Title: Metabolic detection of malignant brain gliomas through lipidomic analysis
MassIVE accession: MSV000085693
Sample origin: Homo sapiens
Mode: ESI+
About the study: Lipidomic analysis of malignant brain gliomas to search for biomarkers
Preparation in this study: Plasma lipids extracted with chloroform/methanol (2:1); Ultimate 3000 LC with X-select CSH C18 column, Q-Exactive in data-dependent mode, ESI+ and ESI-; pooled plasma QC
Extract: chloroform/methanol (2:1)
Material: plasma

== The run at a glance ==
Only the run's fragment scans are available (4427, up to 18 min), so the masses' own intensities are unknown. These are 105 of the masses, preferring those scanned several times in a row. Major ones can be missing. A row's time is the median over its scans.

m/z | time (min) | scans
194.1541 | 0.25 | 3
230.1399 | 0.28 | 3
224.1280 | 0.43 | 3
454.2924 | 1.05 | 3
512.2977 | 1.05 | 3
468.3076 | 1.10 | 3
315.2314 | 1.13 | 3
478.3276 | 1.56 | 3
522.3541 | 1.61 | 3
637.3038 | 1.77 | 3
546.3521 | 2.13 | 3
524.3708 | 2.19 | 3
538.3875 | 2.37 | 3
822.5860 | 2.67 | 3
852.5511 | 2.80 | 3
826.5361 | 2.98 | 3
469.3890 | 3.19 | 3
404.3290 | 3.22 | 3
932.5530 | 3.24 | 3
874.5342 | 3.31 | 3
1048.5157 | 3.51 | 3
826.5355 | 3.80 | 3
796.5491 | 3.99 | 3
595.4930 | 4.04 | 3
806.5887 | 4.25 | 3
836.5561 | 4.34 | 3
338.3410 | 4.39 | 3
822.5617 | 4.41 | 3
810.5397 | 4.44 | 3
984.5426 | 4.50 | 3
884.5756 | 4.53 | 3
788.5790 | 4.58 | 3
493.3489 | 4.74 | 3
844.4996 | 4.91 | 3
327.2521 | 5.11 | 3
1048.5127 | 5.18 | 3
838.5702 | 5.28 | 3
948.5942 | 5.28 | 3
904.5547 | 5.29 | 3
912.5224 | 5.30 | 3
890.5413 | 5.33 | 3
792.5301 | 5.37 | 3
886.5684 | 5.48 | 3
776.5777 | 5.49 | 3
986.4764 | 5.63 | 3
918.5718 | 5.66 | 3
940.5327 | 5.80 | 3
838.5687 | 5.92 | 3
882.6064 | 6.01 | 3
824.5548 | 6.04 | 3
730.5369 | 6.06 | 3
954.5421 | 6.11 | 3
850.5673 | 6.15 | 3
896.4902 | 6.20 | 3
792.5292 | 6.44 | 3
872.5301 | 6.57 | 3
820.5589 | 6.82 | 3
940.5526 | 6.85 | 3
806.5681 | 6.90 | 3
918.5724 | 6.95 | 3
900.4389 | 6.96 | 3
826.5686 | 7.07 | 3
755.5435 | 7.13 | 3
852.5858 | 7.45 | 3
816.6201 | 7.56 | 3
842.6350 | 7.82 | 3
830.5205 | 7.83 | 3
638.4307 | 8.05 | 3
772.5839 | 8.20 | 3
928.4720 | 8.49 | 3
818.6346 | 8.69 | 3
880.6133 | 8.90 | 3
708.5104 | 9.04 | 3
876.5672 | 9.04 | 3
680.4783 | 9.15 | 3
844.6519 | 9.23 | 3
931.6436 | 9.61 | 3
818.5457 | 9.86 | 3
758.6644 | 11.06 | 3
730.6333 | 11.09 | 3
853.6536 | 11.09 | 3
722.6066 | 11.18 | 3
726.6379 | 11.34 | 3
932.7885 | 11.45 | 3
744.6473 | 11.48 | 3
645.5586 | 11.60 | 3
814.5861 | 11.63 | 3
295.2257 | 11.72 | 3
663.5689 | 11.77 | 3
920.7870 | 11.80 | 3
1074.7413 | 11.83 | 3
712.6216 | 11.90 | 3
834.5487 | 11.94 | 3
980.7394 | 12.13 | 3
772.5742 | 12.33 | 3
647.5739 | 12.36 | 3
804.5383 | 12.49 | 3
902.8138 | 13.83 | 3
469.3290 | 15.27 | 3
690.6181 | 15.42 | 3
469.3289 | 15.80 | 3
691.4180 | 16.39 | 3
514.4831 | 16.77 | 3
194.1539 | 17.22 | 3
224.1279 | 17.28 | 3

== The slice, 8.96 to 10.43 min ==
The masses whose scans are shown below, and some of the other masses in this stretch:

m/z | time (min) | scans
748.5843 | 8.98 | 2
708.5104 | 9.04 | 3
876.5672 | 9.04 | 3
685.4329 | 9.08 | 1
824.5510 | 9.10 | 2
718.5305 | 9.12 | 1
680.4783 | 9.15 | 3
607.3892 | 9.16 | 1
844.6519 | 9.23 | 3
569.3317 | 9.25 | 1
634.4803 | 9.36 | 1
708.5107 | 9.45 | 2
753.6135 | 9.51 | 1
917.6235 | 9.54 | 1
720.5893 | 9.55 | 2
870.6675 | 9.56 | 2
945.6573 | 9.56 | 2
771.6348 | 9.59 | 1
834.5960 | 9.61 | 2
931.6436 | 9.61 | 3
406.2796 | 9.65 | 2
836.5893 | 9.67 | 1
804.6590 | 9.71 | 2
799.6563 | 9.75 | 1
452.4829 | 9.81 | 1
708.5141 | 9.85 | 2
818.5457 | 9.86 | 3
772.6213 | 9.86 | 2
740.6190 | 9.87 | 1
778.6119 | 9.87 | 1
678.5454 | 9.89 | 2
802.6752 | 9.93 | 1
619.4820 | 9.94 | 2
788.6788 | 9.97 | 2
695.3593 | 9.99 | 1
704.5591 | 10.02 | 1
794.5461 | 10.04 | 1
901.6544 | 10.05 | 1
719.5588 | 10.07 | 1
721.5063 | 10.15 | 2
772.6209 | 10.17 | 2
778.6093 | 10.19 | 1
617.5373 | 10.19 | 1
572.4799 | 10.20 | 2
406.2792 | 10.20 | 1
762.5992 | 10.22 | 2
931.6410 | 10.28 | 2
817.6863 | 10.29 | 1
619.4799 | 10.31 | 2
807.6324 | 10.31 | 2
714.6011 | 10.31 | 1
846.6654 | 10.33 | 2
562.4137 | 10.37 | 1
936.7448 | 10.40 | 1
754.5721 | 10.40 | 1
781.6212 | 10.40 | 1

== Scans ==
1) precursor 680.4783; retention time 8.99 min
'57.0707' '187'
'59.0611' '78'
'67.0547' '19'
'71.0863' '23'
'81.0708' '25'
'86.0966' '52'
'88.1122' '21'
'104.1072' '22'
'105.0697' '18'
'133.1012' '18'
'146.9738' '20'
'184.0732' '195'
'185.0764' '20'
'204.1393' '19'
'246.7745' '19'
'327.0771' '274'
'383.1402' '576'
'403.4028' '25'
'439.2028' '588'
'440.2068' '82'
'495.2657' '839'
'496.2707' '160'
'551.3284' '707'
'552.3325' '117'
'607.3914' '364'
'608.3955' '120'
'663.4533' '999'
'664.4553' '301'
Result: Likely Tris(2,4-di-tert-butylphenyl)phosphate, CC(C)(C)c1ccc(OP(=O)(Oc2ccc(C(C)(C)C)cc2C(C)(C)C)Oc2ccc(C(C)(C)C)cc2C(C)(C)C)c(C(C)(C)C)c1 (C42H63O4P, [M+NH4]+). Likely class: Organic phosphoric acids and derivatives.
Candidates for C42H63O4P [M+NH4]+, with the chance of each: Tris(2,4-di-tert-butylphenyl)phosphate, CC(C)(C)c1ccc(OP(=O)(Oc2ccc(C(C)(C)C)cc2C(C)(C)C)Oc2ccc(C(C)(C)C)cc2C(C)(C)C)c(C(C)(C)C)c1 (0.85) | other (0.15)
Peak assignments: 663.4533 C42H64O4P+ (NH3 lost) | 607.3914 C38H56O4P+ (C4H11N lost) | 551.3284 C34H48O4P+ | 495.2657 C30H40O4P+ | 439.2028 C26H32O4P+ | 383.1402 C22H24O4P+ | 327.0771 C18H16O4P+ | 57.0707 C4H9+ (*C(C)(C)C)

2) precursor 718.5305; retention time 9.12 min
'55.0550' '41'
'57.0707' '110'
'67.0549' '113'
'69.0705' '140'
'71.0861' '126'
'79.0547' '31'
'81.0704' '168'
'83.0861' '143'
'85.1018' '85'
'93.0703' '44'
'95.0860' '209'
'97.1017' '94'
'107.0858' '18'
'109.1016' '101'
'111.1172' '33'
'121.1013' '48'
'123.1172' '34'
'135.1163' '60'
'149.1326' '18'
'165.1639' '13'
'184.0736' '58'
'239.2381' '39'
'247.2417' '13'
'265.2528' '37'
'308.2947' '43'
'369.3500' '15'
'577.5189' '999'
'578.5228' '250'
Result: Low-mass fragments fit 109.1016 C8H13+, 97.1017 C7H13+, 95.0860 C7H11+, 85.1018 C6H13+, 83.0861 C6H11+, 81.0704 C6H9+, 71.0861 C5H11+, 69.0705 C5H9+, 67.0549 C5H7+, 57.0707 C4H9+.

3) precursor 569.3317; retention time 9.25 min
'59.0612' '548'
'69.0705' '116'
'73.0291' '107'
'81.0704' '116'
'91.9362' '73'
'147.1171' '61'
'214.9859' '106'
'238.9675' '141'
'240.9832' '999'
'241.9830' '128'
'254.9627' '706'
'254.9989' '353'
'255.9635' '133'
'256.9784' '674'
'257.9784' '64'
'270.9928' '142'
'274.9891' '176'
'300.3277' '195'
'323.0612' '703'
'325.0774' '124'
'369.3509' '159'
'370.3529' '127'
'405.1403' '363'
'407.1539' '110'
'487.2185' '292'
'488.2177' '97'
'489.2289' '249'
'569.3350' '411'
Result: Low-mass fragments fit 147.1171 C11H15+, 81.0704 C6H9+, 73.0291 C3H5O2+, 69.0705 C5H9+, 59.0612 C2H7N2+.

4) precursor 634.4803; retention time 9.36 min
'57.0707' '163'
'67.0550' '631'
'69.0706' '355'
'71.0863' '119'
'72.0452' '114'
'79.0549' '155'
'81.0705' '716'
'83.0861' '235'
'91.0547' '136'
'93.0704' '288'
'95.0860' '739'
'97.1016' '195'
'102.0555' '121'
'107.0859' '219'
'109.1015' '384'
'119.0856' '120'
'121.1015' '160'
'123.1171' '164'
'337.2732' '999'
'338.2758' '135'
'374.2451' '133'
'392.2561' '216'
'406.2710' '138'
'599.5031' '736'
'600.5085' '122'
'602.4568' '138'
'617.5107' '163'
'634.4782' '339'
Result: Losses from the precursor: CH4O to 602.4568. Low-mass fragments fit 123.1171 C9H15+, 121.1015 C9H13+, 119.0856 C9H11+, 109.1015 C8H13+, 107.0859 C8H11+, 102.0555 C4H8NO2+, 97.1016 C7H13+, 95.0860 C7H11+, 93.0704 C7H9+, 91.0547 C7H7+, 83.0861 C6H11+, 81.0705 C6H9+, 79.0549 C6H7+, 72.0452 C3H6NO+, 71.0863 C5H11+, 69.0706 C5H9+, 67.0550 C5H7+, 57.0707 C4H9+.

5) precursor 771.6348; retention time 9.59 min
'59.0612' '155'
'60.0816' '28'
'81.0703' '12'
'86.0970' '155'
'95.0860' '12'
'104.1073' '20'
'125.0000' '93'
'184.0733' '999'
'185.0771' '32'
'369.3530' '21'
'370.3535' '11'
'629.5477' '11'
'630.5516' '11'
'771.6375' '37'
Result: sphingomyelin; SM 39:2;O2; C44H87N2O6P; [M+H]+.
Peak assignments: 771.6375 precursor | 125.0000 C2H6O4P+ | 86.0970 C5H12N+ | 59.0612 C2H7N2+

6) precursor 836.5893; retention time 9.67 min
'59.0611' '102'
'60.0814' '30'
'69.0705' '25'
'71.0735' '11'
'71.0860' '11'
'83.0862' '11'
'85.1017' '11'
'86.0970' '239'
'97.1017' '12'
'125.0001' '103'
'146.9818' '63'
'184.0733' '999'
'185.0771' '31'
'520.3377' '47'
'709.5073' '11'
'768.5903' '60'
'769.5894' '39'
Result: Low-mass fragments fit 86.0970 C5H12N+, 59.0611 C2H7N2+.

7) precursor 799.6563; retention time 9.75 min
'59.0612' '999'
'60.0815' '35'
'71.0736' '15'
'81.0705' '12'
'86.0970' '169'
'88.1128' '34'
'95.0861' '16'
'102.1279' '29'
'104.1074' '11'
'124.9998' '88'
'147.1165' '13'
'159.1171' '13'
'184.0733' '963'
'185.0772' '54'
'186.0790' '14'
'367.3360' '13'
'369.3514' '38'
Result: Low-mass fragments fit 86.0970 C5H12N+, 59.0612 C2H7N2+.

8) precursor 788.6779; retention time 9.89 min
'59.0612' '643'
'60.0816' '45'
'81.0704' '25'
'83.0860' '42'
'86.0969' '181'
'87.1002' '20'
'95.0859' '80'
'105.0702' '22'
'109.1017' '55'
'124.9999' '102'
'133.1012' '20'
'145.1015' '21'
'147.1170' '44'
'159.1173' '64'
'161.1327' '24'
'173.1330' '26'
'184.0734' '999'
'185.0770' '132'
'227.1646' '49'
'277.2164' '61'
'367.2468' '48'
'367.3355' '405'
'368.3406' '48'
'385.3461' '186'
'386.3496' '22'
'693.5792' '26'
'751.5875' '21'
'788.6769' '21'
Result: Low-mass fragments fit 159.1173 C12H15+, 109.1017 C8H13+, 95.0859 C7H11+, 86.0969 C5H12N+, 59.0612 C2H7N2+.

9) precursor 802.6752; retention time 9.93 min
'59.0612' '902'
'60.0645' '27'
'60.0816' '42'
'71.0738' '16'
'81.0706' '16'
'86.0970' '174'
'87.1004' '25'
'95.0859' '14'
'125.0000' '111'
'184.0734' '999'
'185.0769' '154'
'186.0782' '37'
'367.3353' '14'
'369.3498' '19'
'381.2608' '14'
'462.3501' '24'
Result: Low-mass fragments fit 86.0970 C5H12N+, 59.0612 C2H7N2+.

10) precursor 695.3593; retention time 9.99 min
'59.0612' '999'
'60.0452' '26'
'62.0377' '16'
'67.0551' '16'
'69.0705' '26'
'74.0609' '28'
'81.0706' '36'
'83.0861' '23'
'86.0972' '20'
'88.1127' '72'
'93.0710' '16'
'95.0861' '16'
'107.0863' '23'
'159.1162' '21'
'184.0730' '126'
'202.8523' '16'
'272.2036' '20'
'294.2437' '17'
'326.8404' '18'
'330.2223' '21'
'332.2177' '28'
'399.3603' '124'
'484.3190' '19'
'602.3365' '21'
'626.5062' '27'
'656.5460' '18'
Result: Low-mass fragments fit 88.1127 C5H14N+, 59.0612 C2H7N2+.

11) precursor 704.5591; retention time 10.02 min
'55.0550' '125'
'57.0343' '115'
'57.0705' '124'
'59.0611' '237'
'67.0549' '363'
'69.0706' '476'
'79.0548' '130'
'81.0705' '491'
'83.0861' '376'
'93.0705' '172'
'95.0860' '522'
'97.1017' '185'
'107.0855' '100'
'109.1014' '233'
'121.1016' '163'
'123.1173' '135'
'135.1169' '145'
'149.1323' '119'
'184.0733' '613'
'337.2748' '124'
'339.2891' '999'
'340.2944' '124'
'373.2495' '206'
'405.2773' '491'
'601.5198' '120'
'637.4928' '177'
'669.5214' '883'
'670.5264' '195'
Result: Lipid: PC O-31:1 (C39H78NO7P, [M+H]+).
Peak assignments: 669.5214 C39H74O6P+ (H2O + NH3 lost) | 637.4928 C38H70O5P+ | 601.5198 C39H69O4+ | 405.2773 C21H42O5P+ | 373.2495 C20H38O4P+ | 339.2891 C21H39O3+ | 337.2748 C21H37O3+ | 149.1323 C11H17+ | 135.1169 C10H15+ | 123.1173 C9H15+ | 121.1016 C9H13+ | 109.1014 C8H13+ | 107.0855 C8H11+ | 97.1017 C7H13+ | 95.0860 C7H11+ | 93.0705 C7H9+ | 83.0861 C6H11+ | 81.0705 C6H9+ | 79.0548 C6H7+ | 69.0706 C5H9+ | 67.0549 C5H7+ | 57.0705 C4H9+ | 57.0343 C3H5O+ | 55.0550 C4H7+

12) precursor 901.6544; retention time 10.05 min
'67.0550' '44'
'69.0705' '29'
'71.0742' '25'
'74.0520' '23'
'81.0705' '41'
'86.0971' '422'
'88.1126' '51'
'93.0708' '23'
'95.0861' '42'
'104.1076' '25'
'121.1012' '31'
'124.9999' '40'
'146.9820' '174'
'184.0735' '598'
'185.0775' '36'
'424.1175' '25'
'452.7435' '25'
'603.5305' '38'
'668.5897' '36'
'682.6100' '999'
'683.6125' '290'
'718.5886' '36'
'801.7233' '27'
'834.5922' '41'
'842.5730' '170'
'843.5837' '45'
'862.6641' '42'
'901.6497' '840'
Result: Low-mass fragments fit 88.1126 C5H14N+, 86.0971 C5H12N+.

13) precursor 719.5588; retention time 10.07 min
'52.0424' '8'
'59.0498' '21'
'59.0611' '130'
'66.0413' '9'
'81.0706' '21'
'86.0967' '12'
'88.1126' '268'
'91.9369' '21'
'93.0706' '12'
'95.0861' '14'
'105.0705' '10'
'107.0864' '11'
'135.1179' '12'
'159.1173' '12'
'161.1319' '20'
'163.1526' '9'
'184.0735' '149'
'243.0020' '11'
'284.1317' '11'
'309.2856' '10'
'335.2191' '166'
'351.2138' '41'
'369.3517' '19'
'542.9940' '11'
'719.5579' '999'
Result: Low-mass fragments fit 95.0861 C7H11+, 88.1126 C5H14N+, 81.0706 C6H9+, 59.0611 C2H7N2+, 59.0498 C3H7O+.

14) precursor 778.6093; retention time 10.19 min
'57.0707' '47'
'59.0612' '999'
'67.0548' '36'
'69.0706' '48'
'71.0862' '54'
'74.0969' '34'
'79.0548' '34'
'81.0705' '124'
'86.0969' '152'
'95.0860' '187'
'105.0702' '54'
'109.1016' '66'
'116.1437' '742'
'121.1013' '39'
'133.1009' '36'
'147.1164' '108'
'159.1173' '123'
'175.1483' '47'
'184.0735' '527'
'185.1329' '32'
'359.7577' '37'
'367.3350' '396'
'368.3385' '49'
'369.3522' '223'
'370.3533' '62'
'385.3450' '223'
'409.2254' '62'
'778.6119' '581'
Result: Low-mass fragments fit 159.1173 C12H15+, 116.1437 C7H18N+, 109.1016 C8H13+, 105.0702 C8H9+, 95.0860 C7H11+, 86.0969 C5H12N+, 81.0705 C6H9+, 71.0862 C5H11+, 59.0612 C2H7N2+.

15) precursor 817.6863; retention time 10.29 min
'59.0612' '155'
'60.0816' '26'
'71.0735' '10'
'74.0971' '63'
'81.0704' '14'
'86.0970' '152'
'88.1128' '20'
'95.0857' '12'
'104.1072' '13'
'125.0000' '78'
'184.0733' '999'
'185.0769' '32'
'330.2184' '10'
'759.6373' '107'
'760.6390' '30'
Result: Low-mass fragments fit 86.0970 C5H12N+, 74.0971 C4H12N+, 59.0612 C2H7N2+.

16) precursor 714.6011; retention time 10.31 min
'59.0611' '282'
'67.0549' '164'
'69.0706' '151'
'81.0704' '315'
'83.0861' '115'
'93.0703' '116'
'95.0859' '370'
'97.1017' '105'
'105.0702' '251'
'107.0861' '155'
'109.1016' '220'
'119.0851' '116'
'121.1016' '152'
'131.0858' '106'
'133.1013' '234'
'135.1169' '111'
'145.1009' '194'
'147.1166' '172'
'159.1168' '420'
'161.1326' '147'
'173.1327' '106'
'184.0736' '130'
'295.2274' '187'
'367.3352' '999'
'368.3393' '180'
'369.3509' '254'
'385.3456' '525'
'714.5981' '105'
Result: Ion C45H80NO5+, likely [M+NH4]+ of C45H76O5; structure open. Likely class: Steroids and steroid derivatives.
Peak assignments: 714.5981 precursor | 385.3456 C27H45O+ | 369.3509 C27H45+ | 367.3352 C27H43+ | 295.2274 C18H31O3+ | 173.1327 C13H17+ | 161.1326 C12H17+ | 159.1168 C12H15+ | 147.1166 C11H15+ | 145.1009 C11H13+ | 135.1169 C10H15+ | 133.1013 C10H13+ | 131.0858 C10H11+ | 121.1016 C9H13+ | 119.0851 C9H11+ | 109.1016 C8H13+ | 107.0861 C8H11+ | 105.0702 C8H9+ | 97.1017 C7H13+ | 95.0859 C7H11+ | 93.0703 C7H9+ | 83.0861 C6H11+ | 81.0704 C6H9+ | 69.0706 C5H9+ | 67.0549 C5H7+

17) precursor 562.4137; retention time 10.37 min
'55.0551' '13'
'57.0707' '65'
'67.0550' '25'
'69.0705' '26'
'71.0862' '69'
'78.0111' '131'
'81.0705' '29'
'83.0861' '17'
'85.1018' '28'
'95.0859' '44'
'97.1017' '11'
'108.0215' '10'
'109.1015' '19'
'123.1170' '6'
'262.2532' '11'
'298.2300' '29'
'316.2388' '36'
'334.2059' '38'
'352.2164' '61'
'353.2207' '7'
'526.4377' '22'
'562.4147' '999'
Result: Losses from the precursor: HCl to 526.4377. Low-mass fragments fit 109.1015 C8H13+, 97.1017 C7H13+, 95.0859 C7H11+, 85.1018 C6H13+, 83.0861 C6H11+, 81.0705 C6H9+, 71.0862 C5H11+, 69.0705 C5H9+, 67.0550 C5H7+, 57.0707 C4H9+, 55.0551 C4H7+.

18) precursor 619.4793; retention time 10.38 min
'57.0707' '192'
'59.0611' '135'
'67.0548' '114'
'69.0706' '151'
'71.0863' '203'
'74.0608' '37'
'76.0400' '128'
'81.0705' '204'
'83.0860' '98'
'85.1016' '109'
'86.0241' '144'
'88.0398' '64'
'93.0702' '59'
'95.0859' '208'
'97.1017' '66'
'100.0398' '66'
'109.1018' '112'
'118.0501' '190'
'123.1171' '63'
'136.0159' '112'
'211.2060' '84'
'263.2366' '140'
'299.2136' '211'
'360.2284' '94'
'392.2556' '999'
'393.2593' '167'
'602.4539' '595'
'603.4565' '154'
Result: Losses from the precursor: NH3 to 602.4539. Formula candidates: C35H63N4O5+, score 0.70. If C35H63N4O5+: peaks explained: 602.4539 C35H60N3O5+, 392.2556 C21H34N3O4+, 360.2284 C20H30N3O3+, 299.2136 C19H27N2O+, 263.2366 C18H31O+, 211.2060 C14H27O+, 123.1171 C9H15+, 118.0501 C4H8NO3+, 109.1018 C8H13+, 100.0398 C4H6NO2+, 97.1017 C7H13+, 95.0859 C7H11+, 93.0702 C7H9+, 88.0398 C3H6NO2+, 86.0241 C3H4NO2+, 85.1016 C6H13+, 83.0860 C6H11+, 81.0705 C6H9+, 76.0400 C2H6NO2+, 71.0863 C5H11+, 69.0706 C5H9+, 67.0548 C5H7+, 59.0611 C2H7N2+, 57.0707 C4H9+.

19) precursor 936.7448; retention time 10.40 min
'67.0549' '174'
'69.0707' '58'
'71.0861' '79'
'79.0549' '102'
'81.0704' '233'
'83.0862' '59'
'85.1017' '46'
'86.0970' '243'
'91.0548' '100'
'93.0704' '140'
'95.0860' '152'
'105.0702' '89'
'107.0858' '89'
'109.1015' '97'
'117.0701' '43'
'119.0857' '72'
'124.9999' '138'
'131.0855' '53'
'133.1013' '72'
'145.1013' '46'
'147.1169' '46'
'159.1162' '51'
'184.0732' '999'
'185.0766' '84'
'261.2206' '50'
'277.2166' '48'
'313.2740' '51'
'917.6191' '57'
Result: Low-mass fragments fit 133.1013 C10H13+, 131.0855 C10H11+, 119.0857 C9H11+, 109.1015 C8H13+, 107.0858 C8H11+, 105.0702 C8H9+, 95.0860 C7H11+, 93.0704 C7H9+, 91.0548 C7H7+, 86.0970 C5H12N+, 83.0862 C6H11+, 81.0704 C6H9+, 79.0549 C6H7+, 71.0861 C5H11+, 69.0707 C5H9+, 67.0549 C5H7+.

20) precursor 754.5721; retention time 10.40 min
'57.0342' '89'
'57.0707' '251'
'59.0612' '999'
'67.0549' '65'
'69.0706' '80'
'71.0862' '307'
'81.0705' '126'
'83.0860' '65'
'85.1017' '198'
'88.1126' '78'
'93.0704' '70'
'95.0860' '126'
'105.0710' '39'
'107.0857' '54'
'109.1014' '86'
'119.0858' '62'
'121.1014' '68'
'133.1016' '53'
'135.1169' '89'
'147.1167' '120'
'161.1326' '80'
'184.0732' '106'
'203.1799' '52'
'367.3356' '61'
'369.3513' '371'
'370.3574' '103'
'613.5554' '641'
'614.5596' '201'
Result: Best ion formula, uncertain: C43H81NO7P+. Likely class: Glycerophospholipids.
Peak assignments: 613.5554 C41H73O3+ | 369.3513 C27H45+ | 367.3356 C27H43+ | 203.1799 C15H23+ | 161.1326 C12H17+ | 147.1167 C11H15+ | 135.1169 C10H15+ | 133.1016 C10H13+ | 121.1014 C9H13+ | 119.0858 C9H11+ | 109.1014 C8H13+ | 107.0857 C8H11+ | 95.0860 C7H11+ | 93.0704 C7H9+ | 88.1126 C5H14N+ | 85.1017 C6H13+ | 83.0860 C6H11+ | 81.0705 C6H9+ | 71.0862 C5H11+ | 69.0706 C5H9+ | 67.0549 C5H7+ | 57.0707 C4H9+ | 57.0342 C3H5O+

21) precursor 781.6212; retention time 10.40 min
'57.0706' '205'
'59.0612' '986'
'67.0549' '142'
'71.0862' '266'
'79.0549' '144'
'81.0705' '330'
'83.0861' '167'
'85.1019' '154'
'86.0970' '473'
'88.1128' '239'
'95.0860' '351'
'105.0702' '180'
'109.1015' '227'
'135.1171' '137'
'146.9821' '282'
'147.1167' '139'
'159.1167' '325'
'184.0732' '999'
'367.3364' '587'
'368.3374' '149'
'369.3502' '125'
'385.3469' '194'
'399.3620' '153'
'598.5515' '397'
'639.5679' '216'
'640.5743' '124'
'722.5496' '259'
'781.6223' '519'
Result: Best ion formula, uncertain: C43H87N2NaO6P+. A better scan would help confirm this.
Peak assignments: 781.6223 precursor | 722.5496 C40H78NNaO6P+ (C3H9N lost) | 640.5743 C37H80NNaO3P+ | 159.1167 C12H15+ | 147.1167 C11H15+ | 146.9821 C2H5NaO4P+ | 135.1171 C10H15+ | 109.1015 C8H13+ | 105.0702 C8H9+ | 95.0860 C7H11+ | 88.1128 C5H14N+ | 86.0970 C5H12N+ | 85.1019 C6H13+ | 83.0861 C6H11+ | 81.0705 C6H9+ | 79.0549 C6H7+ | 71.0862 C5H11+ | 67.0549 C5H7+ | 59.0612 C2H7N2+ | 57.0706 C4H9+

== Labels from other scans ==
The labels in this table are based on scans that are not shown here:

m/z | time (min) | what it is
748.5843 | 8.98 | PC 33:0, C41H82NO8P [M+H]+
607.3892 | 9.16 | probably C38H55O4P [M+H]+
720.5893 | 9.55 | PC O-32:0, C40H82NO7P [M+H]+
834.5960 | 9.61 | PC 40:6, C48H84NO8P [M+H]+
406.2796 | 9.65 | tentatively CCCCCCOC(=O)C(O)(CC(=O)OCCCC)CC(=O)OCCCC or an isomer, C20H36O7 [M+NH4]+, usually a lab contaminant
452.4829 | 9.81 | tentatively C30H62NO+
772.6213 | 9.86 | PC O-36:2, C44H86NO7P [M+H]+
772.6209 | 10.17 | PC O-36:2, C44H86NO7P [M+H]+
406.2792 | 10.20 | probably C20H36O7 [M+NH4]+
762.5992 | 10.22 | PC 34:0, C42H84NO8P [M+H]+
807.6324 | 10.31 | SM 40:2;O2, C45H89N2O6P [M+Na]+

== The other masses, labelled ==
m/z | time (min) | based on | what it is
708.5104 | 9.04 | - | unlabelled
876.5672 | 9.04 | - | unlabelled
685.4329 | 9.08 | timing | probably [M+Na]+ of the molecule that gives 680.4783 (likely Tris(2,4-di-tert-butylphenyl)phosphate), usually a lab contaminant
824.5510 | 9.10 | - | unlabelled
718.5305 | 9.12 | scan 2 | unlabelled
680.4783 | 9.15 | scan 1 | likely Tris(2,4-di-tert-butylphenyl)phosphate, C42H63O4P [M+NH4]+, usually a lab contaminant
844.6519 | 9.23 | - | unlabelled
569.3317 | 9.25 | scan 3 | unlabelled
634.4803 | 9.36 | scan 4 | unlabelled
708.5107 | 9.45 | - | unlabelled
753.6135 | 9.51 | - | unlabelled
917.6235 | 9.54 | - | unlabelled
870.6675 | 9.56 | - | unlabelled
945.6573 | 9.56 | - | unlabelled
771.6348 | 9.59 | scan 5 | SM 39:2;O2, C44H87N2O6P [M+H]+
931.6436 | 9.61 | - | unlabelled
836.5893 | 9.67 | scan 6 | unlabelled
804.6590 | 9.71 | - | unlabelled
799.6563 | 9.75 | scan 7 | unlabelled
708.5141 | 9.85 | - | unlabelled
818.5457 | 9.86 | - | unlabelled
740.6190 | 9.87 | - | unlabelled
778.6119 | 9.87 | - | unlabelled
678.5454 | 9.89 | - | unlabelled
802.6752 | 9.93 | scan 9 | unlabelled
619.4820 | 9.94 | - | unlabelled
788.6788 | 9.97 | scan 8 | unlabelled
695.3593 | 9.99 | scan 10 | unlabelled
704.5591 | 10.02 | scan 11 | PC O-31:1, C39H78NO7P [M+H]+
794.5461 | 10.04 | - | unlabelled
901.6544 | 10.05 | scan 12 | unlabelled
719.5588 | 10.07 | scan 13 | unlabelled
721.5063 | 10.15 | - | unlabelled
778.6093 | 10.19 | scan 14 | unlabelled
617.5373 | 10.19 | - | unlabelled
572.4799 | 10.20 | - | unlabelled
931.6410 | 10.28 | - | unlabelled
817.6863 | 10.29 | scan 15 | unlabelled
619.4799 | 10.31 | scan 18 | unlabelled
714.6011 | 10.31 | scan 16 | probably C45H76O5 [M+NH4]+
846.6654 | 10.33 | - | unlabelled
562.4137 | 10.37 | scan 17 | unlabelled
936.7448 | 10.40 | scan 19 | unlabelled
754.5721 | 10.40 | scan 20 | tentatively C43H81NO7P+
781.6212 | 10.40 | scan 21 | tentatively C43H87N2NaO6P+

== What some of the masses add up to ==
- At 9.15 min, 2 masses probably come from one molecule, likely Tris(2,4-di-tert-butylphenyl)phosphate (C42H63O4P), usually a lab contaminant: 680.4783 [M+NH4]+ and 685.4329 [M+Na]+.